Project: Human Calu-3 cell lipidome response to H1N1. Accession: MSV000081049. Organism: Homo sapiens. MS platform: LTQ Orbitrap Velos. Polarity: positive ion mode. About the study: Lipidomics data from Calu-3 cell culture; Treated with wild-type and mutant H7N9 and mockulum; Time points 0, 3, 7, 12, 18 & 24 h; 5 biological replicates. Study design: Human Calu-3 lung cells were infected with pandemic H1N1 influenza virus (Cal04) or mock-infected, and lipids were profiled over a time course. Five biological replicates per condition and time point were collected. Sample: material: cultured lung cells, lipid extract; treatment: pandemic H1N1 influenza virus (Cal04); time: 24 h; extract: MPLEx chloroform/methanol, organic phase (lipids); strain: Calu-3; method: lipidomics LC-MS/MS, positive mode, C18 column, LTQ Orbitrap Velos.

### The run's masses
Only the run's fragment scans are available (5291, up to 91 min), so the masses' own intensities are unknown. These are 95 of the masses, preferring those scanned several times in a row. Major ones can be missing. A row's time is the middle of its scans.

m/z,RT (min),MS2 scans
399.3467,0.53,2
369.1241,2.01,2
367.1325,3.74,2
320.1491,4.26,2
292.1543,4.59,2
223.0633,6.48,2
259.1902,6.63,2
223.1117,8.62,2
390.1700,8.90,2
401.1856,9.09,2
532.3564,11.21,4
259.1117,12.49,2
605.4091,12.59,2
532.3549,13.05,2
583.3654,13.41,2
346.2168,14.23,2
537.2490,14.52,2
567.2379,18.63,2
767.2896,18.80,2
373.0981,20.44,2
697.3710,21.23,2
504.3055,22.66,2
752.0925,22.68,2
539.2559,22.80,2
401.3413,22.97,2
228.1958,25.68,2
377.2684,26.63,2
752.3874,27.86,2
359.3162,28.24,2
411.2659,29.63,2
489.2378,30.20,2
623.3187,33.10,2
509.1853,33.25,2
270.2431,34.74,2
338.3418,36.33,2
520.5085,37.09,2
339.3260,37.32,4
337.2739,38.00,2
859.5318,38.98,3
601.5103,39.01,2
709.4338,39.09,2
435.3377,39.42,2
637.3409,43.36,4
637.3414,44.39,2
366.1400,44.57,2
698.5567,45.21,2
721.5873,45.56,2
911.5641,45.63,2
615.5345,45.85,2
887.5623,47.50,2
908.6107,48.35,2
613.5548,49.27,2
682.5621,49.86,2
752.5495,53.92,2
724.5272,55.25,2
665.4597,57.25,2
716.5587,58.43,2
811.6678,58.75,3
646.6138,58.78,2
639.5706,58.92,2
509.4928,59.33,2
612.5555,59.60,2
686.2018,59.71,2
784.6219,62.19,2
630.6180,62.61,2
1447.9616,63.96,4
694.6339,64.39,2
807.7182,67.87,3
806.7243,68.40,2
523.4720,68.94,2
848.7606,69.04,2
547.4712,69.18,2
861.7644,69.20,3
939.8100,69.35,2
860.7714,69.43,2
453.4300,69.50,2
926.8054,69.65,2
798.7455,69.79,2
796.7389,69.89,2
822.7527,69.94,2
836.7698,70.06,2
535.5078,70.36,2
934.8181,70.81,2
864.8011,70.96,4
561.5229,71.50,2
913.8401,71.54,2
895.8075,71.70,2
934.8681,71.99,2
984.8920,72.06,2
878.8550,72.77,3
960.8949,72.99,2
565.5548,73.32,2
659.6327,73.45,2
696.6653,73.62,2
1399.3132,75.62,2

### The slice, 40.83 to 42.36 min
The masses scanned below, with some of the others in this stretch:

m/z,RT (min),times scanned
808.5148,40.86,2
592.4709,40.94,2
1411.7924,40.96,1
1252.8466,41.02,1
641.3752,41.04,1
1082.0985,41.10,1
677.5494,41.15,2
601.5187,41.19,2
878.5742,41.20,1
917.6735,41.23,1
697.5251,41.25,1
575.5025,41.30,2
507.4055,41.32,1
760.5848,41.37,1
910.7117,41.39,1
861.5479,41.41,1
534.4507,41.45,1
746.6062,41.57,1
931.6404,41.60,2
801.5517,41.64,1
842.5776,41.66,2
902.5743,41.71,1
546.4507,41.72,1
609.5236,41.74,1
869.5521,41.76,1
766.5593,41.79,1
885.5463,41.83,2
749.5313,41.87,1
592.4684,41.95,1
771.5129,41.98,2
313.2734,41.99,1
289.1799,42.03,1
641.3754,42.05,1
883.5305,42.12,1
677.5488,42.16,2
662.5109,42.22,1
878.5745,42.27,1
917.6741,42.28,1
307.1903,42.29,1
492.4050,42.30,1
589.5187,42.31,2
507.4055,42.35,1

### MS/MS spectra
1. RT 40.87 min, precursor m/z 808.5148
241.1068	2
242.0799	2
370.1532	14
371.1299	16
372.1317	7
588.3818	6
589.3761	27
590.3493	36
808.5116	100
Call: Ion formula probably C48H69N3NaO6+. What was isolated is the M+2 isotope of that ion. Confidence 0.71.

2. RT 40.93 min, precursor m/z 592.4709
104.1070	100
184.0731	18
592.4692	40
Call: Ion C32H67NO6P+, likely [M+H]+ of C32H66NO6P; structure open. Confidence 0.98.
Peak assignments: 592.4692 C32H67NO6P+ precursor; 184.0731 C5H15NO4P+; 104.1070 C5H14NO+

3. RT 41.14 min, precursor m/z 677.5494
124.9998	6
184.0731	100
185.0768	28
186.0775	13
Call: Ion formula probably C37H76N2O6P+. What was isolated is the M+2 isotope of that ion. Confidence 0.56.

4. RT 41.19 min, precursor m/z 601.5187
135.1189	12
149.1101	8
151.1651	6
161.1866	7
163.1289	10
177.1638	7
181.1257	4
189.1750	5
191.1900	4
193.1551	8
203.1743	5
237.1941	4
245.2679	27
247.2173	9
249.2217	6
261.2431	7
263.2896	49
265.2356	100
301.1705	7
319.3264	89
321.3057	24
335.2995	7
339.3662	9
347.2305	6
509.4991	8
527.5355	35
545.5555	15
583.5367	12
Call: Ion formula probably C39H69O4+. A better scan would help confirm this.

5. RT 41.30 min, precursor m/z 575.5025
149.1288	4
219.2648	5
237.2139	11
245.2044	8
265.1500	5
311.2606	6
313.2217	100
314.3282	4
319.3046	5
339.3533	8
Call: The ion is C37H67O4+. A better scan would help confirm this. Much of the strong signal is not assigned to this ion.

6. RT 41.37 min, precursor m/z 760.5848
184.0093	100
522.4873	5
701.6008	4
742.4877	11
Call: The ion is C42H83NO8P+.

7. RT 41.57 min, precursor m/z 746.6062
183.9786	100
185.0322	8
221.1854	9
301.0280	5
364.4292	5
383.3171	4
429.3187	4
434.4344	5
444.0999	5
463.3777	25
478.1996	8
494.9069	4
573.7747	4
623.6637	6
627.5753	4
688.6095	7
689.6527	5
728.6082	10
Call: Ion formula probably C42H85NO7P+.

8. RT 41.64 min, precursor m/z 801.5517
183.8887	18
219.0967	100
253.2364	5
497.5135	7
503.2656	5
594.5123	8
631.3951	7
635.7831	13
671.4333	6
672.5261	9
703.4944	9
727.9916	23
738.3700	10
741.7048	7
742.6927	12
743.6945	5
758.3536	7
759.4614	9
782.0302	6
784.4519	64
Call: Ion formula probably C48H73N4O6+. Another ion of the same compound would help confirm this. Much of the strong signal is not assigned to this ion.

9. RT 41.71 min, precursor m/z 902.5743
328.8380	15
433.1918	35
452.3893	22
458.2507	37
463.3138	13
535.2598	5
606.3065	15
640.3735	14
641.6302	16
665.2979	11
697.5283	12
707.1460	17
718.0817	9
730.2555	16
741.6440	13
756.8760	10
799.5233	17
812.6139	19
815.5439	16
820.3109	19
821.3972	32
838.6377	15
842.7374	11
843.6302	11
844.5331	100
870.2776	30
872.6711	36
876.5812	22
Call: Ion formula probably C47H85NO13P+.

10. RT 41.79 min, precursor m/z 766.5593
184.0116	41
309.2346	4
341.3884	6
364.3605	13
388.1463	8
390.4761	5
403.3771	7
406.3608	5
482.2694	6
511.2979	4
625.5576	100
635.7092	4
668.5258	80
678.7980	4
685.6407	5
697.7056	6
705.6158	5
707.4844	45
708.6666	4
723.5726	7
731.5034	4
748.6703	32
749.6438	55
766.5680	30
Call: Ion formula probably C40H81NO10P+. A better scan would help confirm this. Confidence 0.72.
Peak assignments: 766.5680 C40H81NO10P+ precursor; 707.4844 C37H72O10P+ loss of C3H9N; 668.5258 C35H75NO8P+ loss of C5H6O2; 403.3771 C24H51O4+

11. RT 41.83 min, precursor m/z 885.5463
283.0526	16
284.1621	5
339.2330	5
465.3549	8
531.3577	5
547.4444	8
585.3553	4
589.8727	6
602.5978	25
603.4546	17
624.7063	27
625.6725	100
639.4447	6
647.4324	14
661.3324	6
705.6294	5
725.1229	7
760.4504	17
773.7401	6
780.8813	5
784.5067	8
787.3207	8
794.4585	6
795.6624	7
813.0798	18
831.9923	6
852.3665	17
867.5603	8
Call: Ion formula probably C47H82O13P+. Another ion of the same compound would help confirm this.

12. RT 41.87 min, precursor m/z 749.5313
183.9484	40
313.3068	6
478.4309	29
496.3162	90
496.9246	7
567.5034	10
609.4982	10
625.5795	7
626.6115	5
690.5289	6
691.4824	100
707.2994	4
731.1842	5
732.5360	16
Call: Ion formula probably C40H78O10P+. A better scan would help confirm this.

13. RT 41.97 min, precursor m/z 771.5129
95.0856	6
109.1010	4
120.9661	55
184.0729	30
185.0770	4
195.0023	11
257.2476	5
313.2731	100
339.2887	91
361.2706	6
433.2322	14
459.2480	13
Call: Ion formula probably C40H77NaO10P+.
Peak assignments: 433.2322 C19H39NaO7P+; 361.2706 C21H38NaO3+; 339.2887 C21H39O3+; 313.2731 C19H37O3+; 257.2476 C16H33O2+; 195.0023 C3H9NaO6P+; 109.1010 C8H13+; 95.0856 C7H11+

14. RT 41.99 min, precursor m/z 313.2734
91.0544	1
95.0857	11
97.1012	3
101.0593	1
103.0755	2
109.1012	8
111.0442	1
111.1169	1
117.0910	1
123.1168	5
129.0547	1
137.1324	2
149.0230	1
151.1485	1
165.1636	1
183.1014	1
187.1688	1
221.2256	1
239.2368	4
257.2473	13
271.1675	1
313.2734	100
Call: Probably MG 16:0, C19H38O4, as [M+H-H2O]+. Confidence 0.73.
Peak assignments: 313.2734 C19H37O3+ precursor; 257.2473 C16H33O2+ loss of C3H4O; 239.2368 C16H31O+ loss of C3H6O2; 221.2256 C16H29+ loss of C3H8O3; 187.1688 C11H23O2+; 165.1636 C12H21+; 151.1485 C11H19+; 137.1324 C10H17+; 129.0547 C6H9O3+; 123.1168 C9H15+; 117.0910 C6H13O2+; 111.1169 C8H15+; 111.0442 C6H7O2+; 109.1012 C8H13+; 103.0755 C5H11O2+; 101.0593 C5H9O2+; 97.1012 C7H13+; 95.0857 C7H11+; 91.0544 C7H7+

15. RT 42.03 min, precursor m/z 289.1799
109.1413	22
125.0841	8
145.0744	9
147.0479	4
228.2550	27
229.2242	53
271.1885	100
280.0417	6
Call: Ion formula probably C18H25O3+. Another ion of the same compound would help confirm this. Much of the strong signal is not assigned to this ion.

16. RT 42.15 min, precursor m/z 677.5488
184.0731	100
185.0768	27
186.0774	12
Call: Likely inorganic or metal-containing ion. A better scan would help confirm this. Confidence 0.63.

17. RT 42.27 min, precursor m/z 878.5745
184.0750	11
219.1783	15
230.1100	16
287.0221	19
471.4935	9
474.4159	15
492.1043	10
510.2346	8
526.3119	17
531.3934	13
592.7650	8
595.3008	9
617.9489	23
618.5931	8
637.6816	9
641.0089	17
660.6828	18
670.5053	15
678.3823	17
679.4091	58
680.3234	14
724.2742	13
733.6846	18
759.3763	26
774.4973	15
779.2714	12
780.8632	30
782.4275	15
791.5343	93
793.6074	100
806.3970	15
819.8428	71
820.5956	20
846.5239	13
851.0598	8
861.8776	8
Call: Ion formula probably C45H85NO13P+. Another ion of the same compound would help confirm this.

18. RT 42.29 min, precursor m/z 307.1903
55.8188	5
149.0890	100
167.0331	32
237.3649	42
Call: Ion formula probably C18H27O4+. A better scan would help confirm this. Much of the strong signal is not assigned to this ion.

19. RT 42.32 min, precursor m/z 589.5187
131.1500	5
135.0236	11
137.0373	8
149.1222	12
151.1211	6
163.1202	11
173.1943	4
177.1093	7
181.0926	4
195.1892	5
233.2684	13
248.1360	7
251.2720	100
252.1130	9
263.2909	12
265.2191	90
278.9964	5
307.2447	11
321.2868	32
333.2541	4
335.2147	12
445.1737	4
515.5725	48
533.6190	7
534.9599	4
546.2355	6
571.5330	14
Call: Ion formula probably C38H69O4+.

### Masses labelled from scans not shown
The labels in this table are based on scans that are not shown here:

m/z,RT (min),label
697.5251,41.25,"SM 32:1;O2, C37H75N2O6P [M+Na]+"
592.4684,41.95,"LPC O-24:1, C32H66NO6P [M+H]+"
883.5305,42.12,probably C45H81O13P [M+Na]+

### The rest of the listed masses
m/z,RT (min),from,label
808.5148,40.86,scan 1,perhaps an isotope peak of C48H69N3NaO6+
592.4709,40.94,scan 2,probably C32H66NO6P [M+H]+
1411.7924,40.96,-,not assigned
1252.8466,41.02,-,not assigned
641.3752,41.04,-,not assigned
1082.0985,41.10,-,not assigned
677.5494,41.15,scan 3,perhaps an isotope peak of C37H76N2O6P+
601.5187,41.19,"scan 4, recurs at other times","tentatively C39H69O4+ (perhaps background, or a peak's tail)"
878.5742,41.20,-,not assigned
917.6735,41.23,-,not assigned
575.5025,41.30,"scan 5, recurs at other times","probably C37H67O4+ (the spectrum may be mixed) (perhaps background, or a peak's tail)"
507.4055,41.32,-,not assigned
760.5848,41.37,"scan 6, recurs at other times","probably C42H83NO8P+ (perhaps background, or a peak's tail)"
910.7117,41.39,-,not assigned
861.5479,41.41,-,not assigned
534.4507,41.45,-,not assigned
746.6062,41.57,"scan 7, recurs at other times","tentatively C42H85NO7P+ (perhaps background, or a peak's tail)"
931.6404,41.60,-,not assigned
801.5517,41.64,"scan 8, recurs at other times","tentatively C48H73N4O6+ (the spectrum may be mixed) (perhaps background, or a peak's tail)"
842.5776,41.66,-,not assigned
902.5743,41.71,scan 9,tentatively C47H85NO13P+
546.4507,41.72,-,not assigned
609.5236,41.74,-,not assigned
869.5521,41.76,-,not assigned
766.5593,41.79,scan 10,tentatively C40H81NO10P+
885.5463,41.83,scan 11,tentatively C47H82O13P+
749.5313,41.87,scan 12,tentatively C40H78O10P+
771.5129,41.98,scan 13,tentatively C40H77NaO10P+
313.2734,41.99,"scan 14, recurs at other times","likely MG 16:0, C19H38O4 [M+H-H2O]+ (perhaps background, or a peak's tail)"
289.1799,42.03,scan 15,tentatively C18H25O3+ (the spectrum may be mixed)
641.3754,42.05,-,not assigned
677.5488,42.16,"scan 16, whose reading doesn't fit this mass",not assigned
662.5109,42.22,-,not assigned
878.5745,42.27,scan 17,tentatively C45H85NO13P+
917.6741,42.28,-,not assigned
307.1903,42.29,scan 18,tentatively C18H27O4+ (the spectrum may be mixed)
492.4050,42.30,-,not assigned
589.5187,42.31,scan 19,tentatively C38H69O4+
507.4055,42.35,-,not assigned